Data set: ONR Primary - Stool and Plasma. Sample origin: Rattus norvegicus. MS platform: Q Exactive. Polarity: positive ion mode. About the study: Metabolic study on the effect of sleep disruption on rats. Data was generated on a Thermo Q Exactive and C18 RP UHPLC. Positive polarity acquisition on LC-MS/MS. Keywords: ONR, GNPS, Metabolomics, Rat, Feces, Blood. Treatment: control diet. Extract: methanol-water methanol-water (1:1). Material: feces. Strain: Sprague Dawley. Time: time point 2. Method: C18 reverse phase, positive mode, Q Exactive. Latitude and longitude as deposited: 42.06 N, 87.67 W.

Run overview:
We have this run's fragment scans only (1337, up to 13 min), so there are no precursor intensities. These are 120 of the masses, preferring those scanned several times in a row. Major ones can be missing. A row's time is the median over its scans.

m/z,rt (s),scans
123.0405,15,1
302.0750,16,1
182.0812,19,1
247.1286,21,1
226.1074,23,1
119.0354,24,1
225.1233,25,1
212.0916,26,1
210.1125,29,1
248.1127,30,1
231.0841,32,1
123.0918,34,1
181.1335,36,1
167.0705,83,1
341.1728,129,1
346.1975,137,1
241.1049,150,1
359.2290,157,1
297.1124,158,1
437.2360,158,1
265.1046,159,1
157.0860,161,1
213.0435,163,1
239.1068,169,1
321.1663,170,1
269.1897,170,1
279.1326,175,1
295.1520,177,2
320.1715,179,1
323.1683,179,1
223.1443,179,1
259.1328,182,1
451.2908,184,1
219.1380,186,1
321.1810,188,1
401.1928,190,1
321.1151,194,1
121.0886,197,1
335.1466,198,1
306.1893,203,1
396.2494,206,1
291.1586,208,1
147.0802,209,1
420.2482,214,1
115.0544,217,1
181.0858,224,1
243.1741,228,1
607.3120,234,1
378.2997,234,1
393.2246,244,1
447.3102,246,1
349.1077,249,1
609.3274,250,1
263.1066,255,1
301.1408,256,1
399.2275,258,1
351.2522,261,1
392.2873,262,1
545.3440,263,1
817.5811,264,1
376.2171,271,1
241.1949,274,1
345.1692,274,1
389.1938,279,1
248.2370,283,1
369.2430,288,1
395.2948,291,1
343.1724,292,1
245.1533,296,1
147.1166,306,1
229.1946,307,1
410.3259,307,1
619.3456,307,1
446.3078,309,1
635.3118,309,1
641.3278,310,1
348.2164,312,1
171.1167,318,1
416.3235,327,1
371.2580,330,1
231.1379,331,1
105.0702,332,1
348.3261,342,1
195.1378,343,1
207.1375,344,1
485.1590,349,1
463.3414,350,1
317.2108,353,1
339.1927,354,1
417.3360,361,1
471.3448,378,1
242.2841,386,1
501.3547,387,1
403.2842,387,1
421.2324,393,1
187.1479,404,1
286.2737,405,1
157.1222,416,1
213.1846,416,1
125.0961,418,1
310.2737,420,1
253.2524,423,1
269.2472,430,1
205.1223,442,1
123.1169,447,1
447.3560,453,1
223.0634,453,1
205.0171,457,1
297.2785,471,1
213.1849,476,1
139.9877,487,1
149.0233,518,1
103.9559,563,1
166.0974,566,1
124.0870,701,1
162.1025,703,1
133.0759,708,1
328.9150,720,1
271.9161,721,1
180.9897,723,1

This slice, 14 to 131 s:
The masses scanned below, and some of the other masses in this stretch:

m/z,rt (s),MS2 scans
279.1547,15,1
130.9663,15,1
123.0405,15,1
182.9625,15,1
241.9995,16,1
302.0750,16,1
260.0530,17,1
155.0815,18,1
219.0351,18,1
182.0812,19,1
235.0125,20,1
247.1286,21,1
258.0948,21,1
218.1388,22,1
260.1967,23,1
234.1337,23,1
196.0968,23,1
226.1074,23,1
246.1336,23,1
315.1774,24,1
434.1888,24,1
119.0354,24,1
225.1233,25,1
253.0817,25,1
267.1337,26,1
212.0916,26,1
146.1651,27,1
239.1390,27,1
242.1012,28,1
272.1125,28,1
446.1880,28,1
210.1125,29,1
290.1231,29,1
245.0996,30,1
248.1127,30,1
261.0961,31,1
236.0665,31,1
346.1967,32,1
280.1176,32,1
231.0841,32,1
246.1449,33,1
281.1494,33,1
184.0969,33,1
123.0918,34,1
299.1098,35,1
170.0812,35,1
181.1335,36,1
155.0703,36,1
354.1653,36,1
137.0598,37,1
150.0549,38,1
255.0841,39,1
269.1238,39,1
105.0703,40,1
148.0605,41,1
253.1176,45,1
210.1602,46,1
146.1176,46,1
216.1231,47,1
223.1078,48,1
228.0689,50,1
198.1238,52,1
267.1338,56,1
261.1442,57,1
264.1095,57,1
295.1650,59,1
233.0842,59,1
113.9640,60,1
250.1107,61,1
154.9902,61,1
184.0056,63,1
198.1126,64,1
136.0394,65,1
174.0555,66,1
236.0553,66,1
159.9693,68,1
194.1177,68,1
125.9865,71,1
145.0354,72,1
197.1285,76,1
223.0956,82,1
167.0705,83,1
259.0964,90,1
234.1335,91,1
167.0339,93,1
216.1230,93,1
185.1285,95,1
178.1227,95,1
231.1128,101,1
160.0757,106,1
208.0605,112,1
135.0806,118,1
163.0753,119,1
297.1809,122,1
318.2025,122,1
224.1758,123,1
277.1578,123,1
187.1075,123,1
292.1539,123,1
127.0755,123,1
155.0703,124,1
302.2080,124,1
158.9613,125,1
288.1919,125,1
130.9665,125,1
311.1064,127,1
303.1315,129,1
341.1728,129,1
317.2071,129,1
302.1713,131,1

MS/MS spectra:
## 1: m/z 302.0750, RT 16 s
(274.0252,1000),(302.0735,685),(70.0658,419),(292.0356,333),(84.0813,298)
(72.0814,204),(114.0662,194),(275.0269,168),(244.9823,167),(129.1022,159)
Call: By mass alone: 114.0662 C4H8N3O+, 84.0813 C5H10N+. Possible markers: 84.0813 (lysine or pipecolate immonium).

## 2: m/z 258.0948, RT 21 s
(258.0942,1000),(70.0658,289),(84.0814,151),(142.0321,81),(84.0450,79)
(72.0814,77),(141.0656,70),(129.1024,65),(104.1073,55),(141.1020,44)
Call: Ion formula C9H17NNaO6+; adduct and structure open. This ion alone may not settle the call. Estimated probability 0.96.
Peak formulas, by exact mass:
- 70.0658 C4H8N+ loss of C5H9NaO6
- 72.0814 C4H10N+ loss of C5H7NaO6
- 84.0450 C4H6NO+ loss of C5H11NaO5
- 84.0814 C5H10N+ loss of C4H7NaO6
- 104.1073 C5H14NO+ loss of C4H3NaO5
- 258.0942 C9H17NNaO6+ precursor

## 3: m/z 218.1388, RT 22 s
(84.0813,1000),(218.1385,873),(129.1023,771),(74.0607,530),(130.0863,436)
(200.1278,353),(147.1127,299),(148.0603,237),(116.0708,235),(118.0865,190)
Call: Ion formula C10H20NO4+; adduct and structure open. Estimated probability 1.00. Likely class: Carboxylic acids and derivatives.
Peak formulas, by exact mass:
- 74.0607 C3H8NO+ loss of C7H12O3
- 84.0813 C5H10N+ loss of C5H10O4
- 116.0708 C5H10NO2+ loss of C5H10O2
- 118.0865 C5H12NO2+ loss of C5H8O2
- 130.0863 C6H12NO2+ loss of C4H8O2
- 148.0603 C5H10NO4+ loss of C5H10
- 200.1278 C10H18NO3+ loss of H2O
- 218.1385 C10H20NO4+ precursor

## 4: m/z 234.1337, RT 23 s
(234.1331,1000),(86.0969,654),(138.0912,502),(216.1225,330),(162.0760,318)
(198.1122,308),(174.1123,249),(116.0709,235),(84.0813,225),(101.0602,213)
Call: Likely formula C10H19NO5 ([M+H]+, ion C10H20NO5+). Estimated probability 0.94.
Peak formulas, by exact mass:
- 84.0813 C5H10N+ loss of C5H10O5
- 86.0969 C5H12N+ loss of C5H8O5
- 101.0602 C5H9O2+ loss of C5H11NO3
- 116.0709 C5H10NO2+ loss of C5H10O3
- 138.0912 C8H12NO+
- 162.0760 C6H12NO4+ loss of C4H8O
- 174.1123 C8H16NO3+ loss of C2H4O2
- 198.1122 C10H16NO3+ loss of 2 H2O
- 216.1225 C10H18NO4+ loss of H2O
- 234.1331 C10H20NO5+ precursor

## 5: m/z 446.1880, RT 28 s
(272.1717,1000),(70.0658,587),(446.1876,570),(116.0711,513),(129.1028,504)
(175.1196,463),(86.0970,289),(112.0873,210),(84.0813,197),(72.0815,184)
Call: Likely formula C17H27N5O9 ([M+H]+, ion C17H28N5O9+). Estimated probability 0.93. Likely class: Carboxylic acids and derivatives.
Peak formulas, by exact mass:
- 70.0658 C4H8N+
- 72.0815 C4H10N+
- 84.0813 C5H10N+
- 86.0970 C5H12N+
- 112.0873 C5H10N3+
- 116.0711 C5H10NO2+
- 129.1028 C6H13N2O+
- 175.1196 C6H15N4O2+
- 272.1717 C11H22N5O3+ loss of C6H6O6
- 446.1876 C17H28N5O9+ precursor

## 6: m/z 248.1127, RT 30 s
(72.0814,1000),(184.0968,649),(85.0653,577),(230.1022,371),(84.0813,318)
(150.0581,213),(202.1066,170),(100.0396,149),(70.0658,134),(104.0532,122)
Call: Likely formula C10H17NO6 ([M+H]+, ion C10H18NO6+). Estimated probability 0.99. Likely class: Carboxylic acids and derivatives.
Peak formulas, by exact mass:
- 70.0658 C4H8N+ loss of C6H10O6
- 72.0814 C4H10N+ loss of C6H8O6
- 84.0813 C5H10N+ loss of C5H8O6
- 85.0653 C5H9O+ loss of C5H9NO5
- 100.0396 C4H6NO2+ loss of C6H12O4
- 184.0968 C9H14NO3+ loss of CH2O2 + H2O
- 202.1066 C9H16NO4+ loss of CH2O2
- 230.1022 C10H16NO5+ loss of H2O

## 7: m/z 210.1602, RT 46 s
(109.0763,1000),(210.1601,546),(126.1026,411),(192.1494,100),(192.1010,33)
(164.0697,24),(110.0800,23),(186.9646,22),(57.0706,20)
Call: Likely formula C11H19N3O ([M+H]+, ion C11H20N3O+). Estimated probability 0.99. Likely class: Fatty Acyls.
Peak formulas, by exact mass:
- 109.0763 C6H9N2+ loss of C5H11NO
- 126.1026 C6H12N3+ loss of C5H8O
- 192.1494 C11H18N3+ loss of H2O
- 210.1601 C11H20N3O+ precursor

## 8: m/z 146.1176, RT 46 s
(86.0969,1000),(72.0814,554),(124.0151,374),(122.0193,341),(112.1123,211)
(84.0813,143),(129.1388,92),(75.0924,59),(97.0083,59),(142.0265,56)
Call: Ion formula C7H16NO2+; adduct and structure open. Estimated probability 1.00. Likely class: Carboxylic acids and derivatives.
Peak formulas, by exact mass:
- 72.0814 C4H10N+ loss of C3H6O2
- 84.0813 C5H10N+ loss of C2H6O2
- 86.0969 C5H12N+ loss of C2H4O2

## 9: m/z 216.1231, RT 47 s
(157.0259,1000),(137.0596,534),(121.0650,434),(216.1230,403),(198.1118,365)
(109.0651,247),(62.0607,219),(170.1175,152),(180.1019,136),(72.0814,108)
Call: Ion formula C10H18NO4+; adduct and structure open. Estimated probability 0.99.
Peak formulas, by exact mass:
- 62.0607 C2H8NO+ loss of C8H10O3
- 72.0814 C4H10N+ loss of C6H8O4
- 109.0651 C7H9O+ loss of C3H9NO3
- 121.0650 C8H9O+
- 137.0596 C8H9O2+
- 170.1175 C9H16NO2+ loss of CH2O2
- 180.1019 C10H14NO2+ loss of 2 H2O
- 198.1118 C10H16NO3+ loss of H2O
- 216.1230 C10H18NO4+ precursor

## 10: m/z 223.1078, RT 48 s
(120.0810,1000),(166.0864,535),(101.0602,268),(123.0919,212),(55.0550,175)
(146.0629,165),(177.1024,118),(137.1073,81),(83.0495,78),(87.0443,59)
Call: Formula C11H14N2O3, ion [M+H]+. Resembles Glycyl-L-phenylalanine (NCC(=O)NC(Cc1ccccc1)C(=O)O) but not peak for peak; possibly an isomer. Belongs to Organic acids and derivatives > Carboxylic acids and derivatives.
Peak formulas, by exact mass:
- 55.0550 C4H7+ loss of C7H8N2O3
- 87.0443 C4H7O2+ loss of C7H8N2O
- 101.0602 C5H9O2+ loss of C6H6N2O
- 120.0810 C8H10N+ loss of C3H5NO3
- 166.0864 C9H12NO2+ loss of C2H3NO
- 177.1024 C10H13N2O+ loss of CH2O2

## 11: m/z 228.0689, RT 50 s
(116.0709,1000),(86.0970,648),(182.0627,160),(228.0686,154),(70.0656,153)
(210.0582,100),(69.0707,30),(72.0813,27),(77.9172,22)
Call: Likely formula C10H13NO3S ([M+H]+, ion C10H14NO3S+). Estimated probability 0.88. Likely class: Carboxylic acids and derivatives.
Candidates for C10H13NO3S [M+H]+, with the chance of each:
- O=C(O)C1CCCN1C(=O)C1CC=CS1 (in silico), p=0.18
- not listed, p=0.82
Peak formulas, by exact mass:
- 70.0656 C4H8N+ loss of C6H6O3S
- 116.0709 C5H10NO2+ loss of C5H4OS
- 182.0627 C9H12NOS+ loss of CH2O2
- 210.0582 C10H12NO2S+ loss of H2O
- 228.0686 C10H14NO3S+ precursor

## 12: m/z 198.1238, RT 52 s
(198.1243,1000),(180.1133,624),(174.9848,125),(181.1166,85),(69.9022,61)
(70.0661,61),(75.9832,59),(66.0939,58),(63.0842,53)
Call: Best ion formula, uncertain: C9H16N3O2+. Estimated probability 0.83.
Candidates for C9H12N2O2 [M+NH4]+, with the chance of each:
- 1-(2-pyrrolidin-3-yl-1,3-oxazol-4-yl)ethanone, CC(=O)c1coc(C2CCNC2)n1, p=0.12
- not listed, p=0.88
Peak formulas, by exact mass:
- 70.0661 C4H8N+ loss of C5H8N2O2
- 180.1133 C9H14N3O+ loss of H2O
- 198.1243 C9H16N3O2+ precursor

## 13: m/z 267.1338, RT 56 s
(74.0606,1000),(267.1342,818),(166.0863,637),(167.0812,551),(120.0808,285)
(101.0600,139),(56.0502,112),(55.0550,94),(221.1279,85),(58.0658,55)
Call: [M+H]+ of C13H18N2O4; a weak lead is H-Thr-Phe-OH, CC(O)C(N)C(=O)NC(Cc1ccccc1)C(=O)O or something close to it. Estimated probability 0.65. Likely class: Carboxylic acids and derivatives.
Peak formulas, by exact mass:
- 55.0550 C4H7+
- 56.0502 C3H6N+
- 58.0658 C3H8N+
- 74.0606 C3H8NO+ loss of C10H11NO3
- 101.0600 C5H9O2+ loss of C8H10N2O2
- 120.0808 C8H10N+ loss of C5H9NO4
- 166.0863 C9H12NO2+ loss of C4H7NO2
- 167.0812 C8H11N2O2+ loss of C5H8O2
- 221.1279 C12H17N2O2+ loss of CH2O2
- 267.1342 C13H19N2O4+ precursor

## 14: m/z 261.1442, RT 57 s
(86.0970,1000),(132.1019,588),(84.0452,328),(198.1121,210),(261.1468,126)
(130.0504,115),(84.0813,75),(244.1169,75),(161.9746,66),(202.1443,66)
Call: [M+H]+, C11H20N2O5, CC(C)CC(NC(=O)CCC(N)C(=O)O)C(=O)O, gamma-Glutamylleucine [level 2] Stereochemistry is not determined. Compound class: Carboxylic acids and derivatives.
Peak formulas, by exact mass:
- 84.0452 C4H6NO+ loss of C7H15NO4
- 86.0970 C5H12N+ loss of C6H9NO5
- 130.0504 C5H8NO3+ loss of C6H13NO2
- 132.1019 C6H14NO2+ loss of C5H7NO3
- 198.1121 C10H16NO3+ loss of CH5NO2
- 261.1468 C11H21N2O5+ precursor

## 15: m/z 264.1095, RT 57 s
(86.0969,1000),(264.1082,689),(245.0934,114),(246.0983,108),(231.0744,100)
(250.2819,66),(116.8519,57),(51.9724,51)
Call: Losses from the precursor: H2O to 246.0983. By mass alone: 86.0969 C5H12N+. Possible markers: 86.0969 (leucine or isoleucine immonium).

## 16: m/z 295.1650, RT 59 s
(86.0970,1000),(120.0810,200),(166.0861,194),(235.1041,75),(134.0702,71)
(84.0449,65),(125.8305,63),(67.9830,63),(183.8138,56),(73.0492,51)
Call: [M+H]+ of C15H22N2O4; a weak lead is H-Leu-Tyr-OH, CC(C)CC(N)C(=O)NC(Cc1ccc(O)cc1)C(=O)O or something close to it. Estimated probability 0.53. Likely class: Carboxylic acids and derivatives.
Peak formulas, by exact mass:
- 84.0449 C4H6NO+
- 86.0970 C5H12N+
- 120.0810 C8H10N+ loss of C7H13NO4
- 166.0861 C9H12NO2+ loss of C6H11NO2

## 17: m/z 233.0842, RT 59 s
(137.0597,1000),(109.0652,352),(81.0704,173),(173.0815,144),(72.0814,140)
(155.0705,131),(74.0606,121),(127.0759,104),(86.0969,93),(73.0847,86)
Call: Best ion formula, uncertain: C10H17O4S+. Estimated probability 0.87.
Peak formulas, by exact mass:
- 81.0704 C6H9+ loss of C4H8O4S
- 109.0652 C7H9O+ loss of C3H8O3S
- 127.0759 C7H11O2+ loss of C3H6O2S
- 137.0597 C8H9O2+
- 155.0705 C8H11O3+ loss of C2H6OS
- 173.0815 C8H13O4+ loss of C2H4S

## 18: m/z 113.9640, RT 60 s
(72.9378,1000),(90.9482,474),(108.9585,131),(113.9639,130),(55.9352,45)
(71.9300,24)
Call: Probably not a sample metabolite as such: iron adduct ion, FeC2H4NO+. Estimated probability 0.97.

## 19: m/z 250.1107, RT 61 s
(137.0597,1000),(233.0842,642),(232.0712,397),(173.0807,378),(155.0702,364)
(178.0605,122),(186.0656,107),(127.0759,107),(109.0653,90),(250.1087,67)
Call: Likely formula C10H16O4S ([M+NH4]+, ion C10H20NO4S+). Estimated probability 0.79.
Peak formulas, by exact mass:
- 109.0653 C7H9O+
- 127.0759 C7H11O2+ loss of C3H9NO2S
- 137.0597 C8H9O2+
- 155.0702 C8H11O3+
- 173.0807 C8H13O4+ loss of C2H7NS
- 233.0842 C10H17O4S+ loss of NH3
- 250.1087 C10H20NO4S+ precursor

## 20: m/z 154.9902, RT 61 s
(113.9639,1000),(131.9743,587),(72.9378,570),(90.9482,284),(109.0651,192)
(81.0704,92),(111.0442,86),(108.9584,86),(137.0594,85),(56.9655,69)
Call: Reads as inorganic or metal-containing ion. Estimated probability 0.80.

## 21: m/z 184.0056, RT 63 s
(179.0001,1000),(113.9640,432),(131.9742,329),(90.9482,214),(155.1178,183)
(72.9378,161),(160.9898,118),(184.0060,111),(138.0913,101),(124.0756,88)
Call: Reads as inorganic or metal-containing ion. Estimated probability 0.80.

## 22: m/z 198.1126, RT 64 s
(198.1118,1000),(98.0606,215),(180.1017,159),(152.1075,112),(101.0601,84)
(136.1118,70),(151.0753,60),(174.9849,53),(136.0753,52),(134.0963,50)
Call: Ion formula C10H16NO3+; adduct and structure open. Estimated probability 0.97.
Candidates for C10H15NO3 [M+H]+, with the chance of each:
- 5-(pent-4-ynoylamino)pentanoic acid, C#CCCC(=O)NCCCCC(=O)O, p=0.08
- 5-(furan-2-ylmethylamino)pentanoic acid, O=C(O)CCCCNCc1ccco1, p=0.06
- not listed, p=0.86
Peak formulas, by exact mass:
- 98.0606 C5H8NO+ loss of C5H8O2
- 101.0601 C5H9O2+ loss of C5H7NO
- 134.0963 C9H12N+ loss of CH2O2 + H2O
- 136.0753 C8H10NO+ loss of C2H6O2
- 136.1118 C9H14N+ loss of CH2O3
- 151.0753 C9H11O2+ loss of CH5NO
- 152.1075 C9H14NO+ loss of CH2O2
- 180.1017 C10H14NO2+ loss of H2O
- 198.1118 C10H16NO3+ precursor

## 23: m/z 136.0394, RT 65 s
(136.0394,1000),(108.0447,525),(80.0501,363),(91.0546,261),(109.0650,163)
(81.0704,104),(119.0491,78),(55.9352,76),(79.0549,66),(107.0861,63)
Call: [M+H-H2O]+ of C7H7NO3, probably 5-Aminosalicylic acid, Nc1ccc(O)c(C(=O)O)c1. Estimated probability 0.88. Likely class: Benzene and substituted derivatives.
Candidates for C7H7NO3 [M+H-H2O]+, with the chance of each:
- 5-Aminosalicylic acid, Nc1ccc(O)c(C(=O)O)c1, p=0.88
- not listed, p=0.12
Peak formulas, by exact mass:
- 80.0501 C5H6N+ loss of C2O2
- 108.0447 C6H6NO+ loss of CO
- 136.0394 C7H6NO2+ precursor

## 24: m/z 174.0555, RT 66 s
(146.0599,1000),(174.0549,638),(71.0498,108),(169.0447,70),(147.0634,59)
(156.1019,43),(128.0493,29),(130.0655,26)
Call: Tentatively 2-quinolinecarboxylic acid, O=C(O)c1ccc2ccccc2n1 (C10H7NO2, [M+H]+). Estimated probability 0.62.
Candidates for C10H7NO2 [M+H]+, with the chance of each:
- 2-quinolinecarboxylic acid, O=C(O)c1ccc2ccccc2n1, p=0.62
- not listed, p=0.38
Peak formulas, by exact mass:
- 146.0599 C9H8NO+ loss of CO
- 174.0549 C10H8NO2+ precursor

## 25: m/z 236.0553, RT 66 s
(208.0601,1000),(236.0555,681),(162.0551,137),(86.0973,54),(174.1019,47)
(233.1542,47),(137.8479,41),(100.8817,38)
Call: Best ion formula, uncertain: C11H10NO5+. Estimated probability 0.76.
Peak formulas, by exact mass:
- 162.0551 C9H8NO2+ loss of C2H2O3
- 208.0601 C10H10NO4+ loss of CO
- 236.0555 C11H10NO5+ precursor

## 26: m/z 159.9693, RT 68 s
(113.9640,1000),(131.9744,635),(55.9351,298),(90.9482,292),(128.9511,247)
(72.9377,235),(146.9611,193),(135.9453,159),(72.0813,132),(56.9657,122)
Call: Reads as inorganic or metal-containing ion. Estimated probability 0.80.

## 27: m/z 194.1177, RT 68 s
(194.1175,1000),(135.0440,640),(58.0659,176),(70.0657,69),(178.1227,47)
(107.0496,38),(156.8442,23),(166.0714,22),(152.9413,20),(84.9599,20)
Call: Tentatively (4-carboxyphenyl)methyl-trimethylazanium, C[N+](C)(C)Cc1ccc(C(=O)O)cc1 (C11H16NO2, [M]+). Estimated probability 0.56.
Candidates for C11H16NO2 [M]+, with the chance of each:
- (4-carboxyphenyl)methyl-trimethylazanium, C[N+](C)(C)Cc1ccc(C(=O)O)cc1, p=0.56
- (3-carboxyphenyl)methyl-trimethylazanium, C[N+](C)(C)Cc1cccc(C(=O)O)c1, p=0.06
- not listed, p=0.38
Peak formulas, by exact mass:
- 58.0659 C3H8N+ loss of C8H8O2
- 70.0657 C4H8N+ loss of C7H8O2
- 107.0496 C7H7O+ loss of C4H9NO
- 135.0440 C8H7O2+ loss of C3H9N
- 194.1175 C11H16NO2+ precursor

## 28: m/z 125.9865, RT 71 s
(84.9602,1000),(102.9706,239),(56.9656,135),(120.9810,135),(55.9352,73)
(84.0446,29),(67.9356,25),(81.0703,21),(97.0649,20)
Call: Probably not a sample metabolite as such: calcium adduct ion, CaC3H4NO2+. Estimated probability 0.65.

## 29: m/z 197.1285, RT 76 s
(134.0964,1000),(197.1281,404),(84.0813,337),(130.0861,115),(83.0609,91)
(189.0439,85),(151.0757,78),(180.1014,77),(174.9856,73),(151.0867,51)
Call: Ion formula C10H17N2O2+; adduct and structure open. Estimated probability 1.00. Likely class: Carboxylic acids and derivatives.
Peak formulas, by exact mass:
- 83.0609 C4H7N2+ loss of C6H10O2
- 84.0813 C5H10N+ loss of C5H7NO2
- 130.0861 C6H12NO2+ loss of C4H5N
- 134.0964 C9H12N+ loss of CH5NO2
- 151.0757 C9H11O2+ loss of CH6N2
- 151.0867 C8H11N2O+ loss of C2H6O
- 180.1014 C10H14NO2+ loss of NH3
- 197.1281 C10H17N2O2+ precursor

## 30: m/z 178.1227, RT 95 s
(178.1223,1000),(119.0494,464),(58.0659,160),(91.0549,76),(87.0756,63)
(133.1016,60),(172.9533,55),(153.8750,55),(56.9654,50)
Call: Ion formula C11H16NO+; adduct and structure open. Estimated probability 1.00.
Candidates for C11H16NO [M]+, with the chance of each:
- (3-formylphenyl)methyl-trimethylazanium, C[N+](C)(C)Cc1cccc(C=O)c1, p=0.34
- (2-formylphenyl)methyl-trimethylazanium, C[N+](C)(C)Cc1ccccc1C=O, p=0.27
- trimethyl(phenacyl)azanium, C[N+](C)(C)CC(=O)c1ccccc1, p=0.16
- (4-formylphenyl)methyl-trimethylazanium, C[N+](C)(C)Cc1ccc(C=O)cc1, p=0.04
- not listed, p=0.19
Peak formulas, by exact mass:
- 58.0659 C3H8N+ loss of C8H8O
- 91.0549 C7H7+ loss of C4H9NO
- 119.0494 C8H7O+ loss of C3H9N
- 133.1016 C10H13+ loss of CH3NO
- 178.1223 C11H16NO+ precursor

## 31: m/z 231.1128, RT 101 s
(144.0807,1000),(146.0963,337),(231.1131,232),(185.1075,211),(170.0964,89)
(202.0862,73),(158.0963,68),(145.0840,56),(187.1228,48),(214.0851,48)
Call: Likely formula C13H14N2O2 ([M+H]+, ion C13H15N2O2+). Estimated probability 0.96.
Peak formulas, by exact mass:
- 144.0807 C10H10N+ loss of C3H5NO2
- 146.0963 C10H12N+ loss of C3H3NO2
- 158.0963 C11H12N+ loss of C2H3NO2
- 170.0964 C12H12N+ loss of CH3NO2
- 185.1075 C12H13N2+ loss of CH2O2
- 187.1228 C12H15N2+ loss of CO2
- 202.0862 C12H12NO2+ loss of CH3N
- 231.1131 C13H15N2O2+ precursor

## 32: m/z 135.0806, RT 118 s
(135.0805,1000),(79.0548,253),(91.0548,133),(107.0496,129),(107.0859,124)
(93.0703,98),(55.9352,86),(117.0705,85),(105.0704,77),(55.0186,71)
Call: Ion formula C9H11O+; adduct and structure open. Estimated probability 1.00.
Peak formulas, by exact mass:
- 55.0186 C3H3O+ loss of C6H8
- 79.0548 C6H7+ loss of C3H4O
- 91.0548 C7H7+ loss of C2H4O
- 93.0703 C7H9+ loss of C2H2O
- 105.0704 C8H9+ loss of CH2O
- 107.0496 C7H7O+ loss of C2H4
- 107.0859 C8H11+ loss of CO
- 117.0705 C9H9+ loss of H2O
- 135.0805 C9H11O+ precursor

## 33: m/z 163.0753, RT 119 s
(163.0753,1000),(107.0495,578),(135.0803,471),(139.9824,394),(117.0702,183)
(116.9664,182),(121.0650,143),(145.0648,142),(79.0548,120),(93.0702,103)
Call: Ion formula C10H11O2+; adduct and structure open. Estimated probability 1.00.
Peak formulas, by exact mass:
- 79.0548 C6H7+ loss of C4H4O2
- 93.0702 C7H9+ loss of C3H2O2
- 107.0495 C7H7O+ loss of C3H4O
- 117.0702 C9H9+ loss of CH2O2
- 121.0650 C8H9O+ loss of C2H2O
- 135.0803 C9H11O+ loss of CO
- 145.0648 C10H9O+ loss of H2O
- 163.0753 C10H11O2+ precursor

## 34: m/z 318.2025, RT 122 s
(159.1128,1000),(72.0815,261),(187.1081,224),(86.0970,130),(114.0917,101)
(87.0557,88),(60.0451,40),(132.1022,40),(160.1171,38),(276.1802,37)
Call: Likely formula C14H27N3O5 ([M+H]+, ion C14H28N3O5+). Estimated probability 1.00. Likely class: Carboxylic acids and derivatives.
Candidates for C14H27N3O5 [M+H]+, with the chance of each:
- Ser-Val-Leu, CC(C)CC(NC(=O)C(NC(=O)C(N)CO)C(C)C)C(=O)O, p=0.15
- Ser-Val-Ile, CCC(C)C(NC(=O)C(NC(=O)C(N)CO)C(C)C)C(=O)O, p=0.12
- not listed, p=0.73
Peak formulas, by exact mass:
- 60.0451 C2H6NO+
- 72.0815 C4H10N+
- 86.0970 C5H12N+
- 87.0557 C3H7N2O+
- 114.0917 C6H12NO+
- 132.1022 C6H14NO2+ loss of C8H14N2O3
- 159.1128 C7H15N2O2+ loss of C7H13NO3
- 187.1081 C8H15N2O3+ loss of C6H13NO2

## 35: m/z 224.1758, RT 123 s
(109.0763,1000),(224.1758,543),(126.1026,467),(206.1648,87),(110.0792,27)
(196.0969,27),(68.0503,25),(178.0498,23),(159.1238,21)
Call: Likely formula C12H21N3O ([M+H]+, ion C12H22N3O+). Estimated probability 0.99.
Peak formulas, by exact mass:
- 109.0763 C6H9N2+ loss of C6H13NO
- 126.1026 C6H12N3+ loss of C6H10O
- 206.1648 C12H20N3+ loss of H2O
- 224.1758 C12H22N3O+ precursor

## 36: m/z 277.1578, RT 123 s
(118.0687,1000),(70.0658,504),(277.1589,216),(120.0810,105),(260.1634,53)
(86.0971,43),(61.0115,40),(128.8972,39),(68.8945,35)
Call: Likely formula C12H24N2O3S ([M+H]+, ion C12H25N2O3S+). Estimated probability 0.99. Likely class: Carboxylic acids and derivatives.
Peak formulas, by exact mass:
- 70.0658 C4H8N+
- 86.0971 C5H12N+ loss of C7H13NO3S
- 118.0687 C5H12NS+ loss of C7H13NO3
- 120.0810 C8H10N+
- 277.1589 C12H25N2O3S+ precursor

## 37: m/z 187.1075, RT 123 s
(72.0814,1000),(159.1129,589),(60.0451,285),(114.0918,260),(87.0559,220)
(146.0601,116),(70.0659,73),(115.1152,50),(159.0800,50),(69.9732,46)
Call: Ion formula C8H15N2O3+; adduct and structure open. Estimated probability 1.00. Likely class: Carboxylic acids and derivatives.
Candidates for C8H14N2O3 [M+H]+, with the chance of each:
- 3-(hydroxymethyl)-6-propan-2-ylpiperazine-2,5-dione, CC(C)C1NC(=O)C(CO)NC1=O, p=0.33
- not listed, p=0.67
Peak formulas, by exact mass:
- 60.0451 C2H6NO+ loss of C6H9NO2
- 70.0659 C4H8N+ loss of C4H7NO3
- 72.0814 C4H10N+ loss of C4H5NO3
- 87.0559 C3H7N2O+ loss of C5H8O2
- 114.0918 C6H12NO+ loss of C2H3NO2
- 159.1129 C7H15N2O2+ loss of CO

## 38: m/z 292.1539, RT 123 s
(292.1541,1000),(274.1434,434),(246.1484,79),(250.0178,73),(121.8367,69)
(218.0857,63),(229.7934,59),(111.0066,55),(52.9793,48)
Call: Ion formula C16H22NO4+; adduct and structure open. Estimated probability 0.98.
Candidates for C16H21NO4 [M+H]+, with the chance of each:
- CCC1C2OC(=O)CC2C2CCN3C(=O)CCC(=O)C1C23, p=0.12
- not listed, p=0.88
Peak formulas, by exact mass:
- 246.1484 C15H20NO2+ loss of CH2O2
- 274.1434 C16H20NO3+ loss of H2O
- 292.1541 C16H22NO4+ precursor

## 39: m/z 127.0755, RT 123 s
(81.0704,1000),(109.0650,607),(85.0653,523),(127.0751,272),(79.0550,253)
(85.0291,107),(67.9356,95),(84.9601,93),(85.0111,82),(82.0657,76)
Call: Likely formula C7H10O2 ([M+H]+, ion C7H11O2+). Estimated probability 0.96.
Peak formulas, by exact mass:
- 79.0550 C6H7+ loss of CH4O2
- 81.0704 C6H9+ loss of CH2O2
- 85.0291 C4H5O2+ loss of C3H6
- 85.0653 C5H9O+ loss of C2H2O
- 109.0650 C7H9O+ loss of H2O
- 127.0751 C7H11O2+ precursor

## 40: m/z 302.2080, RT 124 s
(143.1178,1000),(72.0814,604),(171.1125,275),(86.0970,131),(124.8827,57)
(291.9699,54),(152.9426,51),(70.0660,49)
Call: Likely formula C14H27N3O4 ([M+H]+, ion C14H28N3O4+). Estimated probability 0.98.
Candidates for C14H27N3O4 [M+H]+, with the chance of each:
- Ala-Val-Ile, CCC(C)C(NC(=O)C(NC(=O)C(C)N)C(C)C)C(=O)O, p=0.17
- Ala-Val-Leu, CC(C)CC(NC(=O)C(NC(=O)C(C)N)C(C)C)C(=O)O, p=0.12
- not listed, p=0.71
Peak formulas, by exact mass:
- 70.0660 C4H8N+
- 72.0814 C4H10N+
- 86.0970 C5H12N+
- 143.1178 C7H15N2O+ loss of C7H13NO3
- 171.1125 C8H15N2O2+ loss of C6H13NO2

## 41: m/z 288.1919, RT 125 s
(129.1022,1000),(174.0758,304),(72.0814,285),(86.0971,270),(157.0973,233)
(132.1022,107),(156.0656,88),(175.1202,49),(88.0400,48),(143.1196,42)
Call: Likely formula C13H25N3O4 ([M+H]+, ion C13H26N3O4+). Estimated probability 0.97. Likely class: Carboxylic acids and derivatives.
Candidates for C13H25N3O4 [M+H]+, with the chance of each:
- Gly-Val-Leu, CC(C)CC(NC(=O)C(NC(=O)CN)C(C)C)C(=O)O, p=0.32
- Gly-Val-Ile, CCC(C)C(NC(=O)C(NC(=O)CN)C(C)C)C(=O)O, p=0.07
- not listed, p=0.61
Peak formulas, by exact mass:
- 72.0814 C4H10N+
- 86.0971 C5H12N+
- 88.0400 C3H6NO2+
- 129.1022 C6H13N2O+ loss of C7H13NO3
- 132.1022 C6H14NO2+ loss of C7H12N2O2
- 156.0656 C7H10NO3+ loss of C6H16N2O
- 157.0973 C7H13N2O2+ loss of C6H13NO2
- 174.0758 C7H12NO4+ loss of C6H14N2

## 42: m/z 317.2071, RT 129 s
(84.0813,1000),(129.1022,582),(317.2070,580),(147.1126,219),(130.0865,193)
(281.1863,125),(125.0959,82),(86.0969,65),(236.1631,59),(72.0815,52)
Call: Likely formula C15H28N2O5 ([M+H]+, ion C15H29N2O5+). Estimated probability 0.96. Likely class: Carboxylic acids and derivatives.
Candidates for C15H28N2O5 [M+H]+, with the chance of each:
- 9-[[(1S)-5-amino-1-carboxypentyl]amino]-9-oxononanoic acid, NCCCCC(NC(=O)CCCCCCCC(=O)O)C(=O)O (in silico), p=0.17
- 9-[[(5S)-5-amino-5-carboxypentyl]amino]-9-oxononanoic acid, NC(CCCCNC(=O)CCCCCCCC(=O)O)C(=O)O, p=0.11
- not listed, p=0.72
Peak formulas, by exact mass:
- 72.0815 C4H10N+
- 84.0813 C5H10N+
- 86.0969 C5H12N+
- 125.0959 C8H13O+ loss of C7H16N2O4
- 129.1022 C6H13N2O+ loss of C9H16O4
- 130.0865 C6H12NO2+ loss of C9H17NO3
- 147.1126 C6H15N2O2+ loss of C9H14O3
- 281.1863 C15H25N2O3+ loss of 2 H2O
- 317.2070 C15H29N2O5+ precursor

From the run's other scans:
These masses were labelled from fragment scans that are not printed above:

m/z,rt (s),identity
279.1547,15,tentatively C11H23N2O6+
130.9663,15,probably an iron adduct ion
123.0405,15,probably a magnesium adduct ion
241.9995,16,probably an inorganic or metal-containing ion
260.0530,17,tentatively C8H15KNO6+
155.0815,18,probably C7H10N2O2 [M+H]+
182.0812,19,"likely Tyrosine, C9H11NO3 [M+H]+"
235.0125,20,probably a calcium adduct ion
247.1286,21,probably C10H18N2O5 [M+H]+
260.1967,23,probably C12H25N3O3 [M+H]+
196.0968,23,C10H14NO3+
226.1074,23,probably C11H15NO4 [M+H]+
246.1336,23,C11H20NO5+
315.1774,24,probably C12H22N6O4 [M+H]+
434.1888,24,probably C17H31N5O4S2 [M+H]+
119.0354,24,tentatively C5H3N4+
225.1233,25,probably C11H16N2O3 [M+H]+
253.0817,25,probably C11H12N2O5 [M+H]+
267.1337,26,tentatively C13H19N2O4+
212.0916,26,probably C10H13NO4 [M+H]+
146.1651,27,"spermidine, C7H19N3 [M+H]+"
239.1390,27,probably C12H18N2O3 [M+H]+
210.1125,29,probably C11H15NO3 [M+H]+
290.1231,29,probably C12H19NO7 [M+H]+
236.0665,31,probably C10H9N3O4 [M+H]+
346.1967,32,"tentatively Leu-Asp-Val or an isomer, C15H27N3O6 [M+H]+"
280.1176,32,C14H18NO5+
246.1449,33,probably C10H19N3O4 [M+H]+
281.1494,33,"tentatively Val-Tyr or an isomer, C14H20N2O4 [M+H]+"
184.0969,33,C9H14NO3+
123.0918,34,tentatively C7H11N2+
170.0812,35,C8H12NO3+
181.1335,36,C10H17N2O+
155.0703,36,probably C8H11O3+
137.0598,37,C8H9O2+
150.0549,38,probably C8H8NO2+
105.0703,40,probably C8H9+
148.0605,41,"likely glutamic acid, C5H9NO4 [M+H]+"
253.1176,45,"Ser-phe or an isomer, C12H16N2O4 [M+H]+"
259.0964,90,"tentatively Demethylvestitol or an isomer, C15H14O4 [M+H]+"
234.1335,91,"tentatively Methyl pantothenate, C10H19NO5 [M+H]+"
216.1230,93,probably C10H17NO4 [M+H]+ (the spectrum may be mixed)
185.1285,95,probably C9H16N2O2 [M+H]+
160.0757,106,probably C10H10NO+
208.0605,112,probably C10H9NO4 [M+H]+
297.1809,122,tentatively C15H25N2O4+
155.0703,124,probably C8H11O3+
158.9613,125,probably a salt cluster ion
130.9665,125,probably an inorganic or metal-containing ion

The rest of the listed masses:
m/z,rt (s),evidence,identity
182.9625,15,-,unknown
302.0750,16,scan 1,unknown
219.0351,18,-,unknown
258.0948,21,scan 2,probably C9H17NNaO6+
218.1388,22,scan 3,C10H20NO4+
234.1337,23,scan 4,probably C10H19NO5 [M+H]+
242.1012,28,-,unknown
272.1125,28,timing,probably [M+H-H2O]+ of the molecule that gives 290.1231 (C12H19NO7)
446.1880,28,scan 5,probably C17H27N5O9 [M+H]+
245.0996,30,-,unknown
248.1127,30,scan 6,probably C10H17NO6 [M+H]+
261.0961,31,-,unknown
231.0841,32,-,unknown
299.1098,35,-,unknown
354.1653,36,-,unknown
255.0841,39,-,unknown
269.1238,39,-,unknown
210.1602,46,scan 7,probably C11H19N3O [M+H]+
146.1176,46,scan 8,C7H16NO2+
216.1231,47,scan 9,C10H18NO4+
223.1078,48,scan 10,"tentatively Glycyl-L-phenylalanine or an isomer, C11H14N2O3 [M+H]+"
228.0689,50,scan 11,probably C10H13NO3S [M+H]+
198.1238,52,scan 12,tentatively C9H16N3O2+
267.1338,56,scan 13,"tentatively H-Thr-Phe-OH or an isomer, C13H18N2O4 [M+H]+"
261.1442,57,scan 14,"putatively gamma-Glutamylleucine or an isomer, C11H20N2O5 [M+H]+"
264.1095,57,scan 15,unknown
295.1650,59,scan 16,"tentatively H-Leu-Tyr-OH or an isomer, C15H22N2O4 [M+H]+"
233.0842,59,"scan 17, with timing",probably [M+H]+ of the molecule that gives 250.1107 (C10H16O4S)
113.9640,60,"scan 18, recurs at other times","probably an iron adduct ion (perhaps background, or a peak's tail)"
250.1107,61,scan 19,probably C10H16O4S [M+NH4]+
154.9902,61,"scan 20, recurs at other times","probably an inorganic or metal-containing ion (perhaps background, or a peak's tail)"
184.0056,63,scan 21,probably an inorganic or metal-containing ion
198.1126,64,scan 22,C10H16NO3+
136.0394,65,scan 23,"likely 5-Aminosalicylic acid, C7H7NO3 [M+H-H2O]+"
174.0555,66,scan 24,"tentatively 2-quinolinecarboxylic acid, C10H7NO2 [M+H]+"
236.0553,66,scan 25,tentatively C11H10NO5+
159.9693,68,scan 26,probably an inorganic or metal-containing ion
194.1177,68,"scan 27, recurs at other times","tentatively (4-carboxyphenyl)methyl-trimethylazanium, C11H16NO2 [M]+, usually a lab contaminant (perhaps background, or a peak's tail)"
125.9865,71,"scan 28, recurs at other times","probably a calcium adduct ion (perhaps background, or a peak's tail)"
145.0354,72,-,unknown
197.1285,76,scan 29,C10H17N2O2+
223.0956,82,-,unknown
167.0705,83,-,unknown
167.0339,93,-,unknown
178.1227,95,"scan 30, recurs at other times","C11H16NO+ (perhaps background, or a peak's tail)"
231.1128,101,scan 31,probably C13H14N2O2 [M+H]+
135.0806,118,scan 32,C9H11O+
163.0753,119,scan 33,C10H11O2+
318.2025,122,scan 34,probably C14H27N3O5 [M+H]+
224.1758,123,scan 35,probably C12H21N3O [M+H]+
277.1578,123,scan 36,probably C12H24N2O3S [M+H]+
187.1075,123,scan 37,C8H15N2O3+
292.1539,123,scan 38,C16H22NO4+
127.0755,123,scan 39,probably C7H10O2 [M+H]+
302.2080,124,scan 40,probably C14H27N3O4 [M+H]+
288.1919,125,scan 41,probably C13H25N3O4 [M+H]+
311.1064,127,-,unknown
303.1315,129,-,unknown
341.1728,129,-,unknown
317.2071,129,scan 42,probably C15H28N2O5 [M+H]+
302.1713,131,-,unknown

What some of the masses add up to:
- At 29 s, 2 masses probably come from one molecule, C12H19NO7: 290.1231 [M+H]+ and 272.1125 [M+H-H2O]+.
- At 61 s, 2 masses probably come from one molecule, C10H16O4S: 250.1107 [M+NH4]+ and 233.0842 [M+H]+.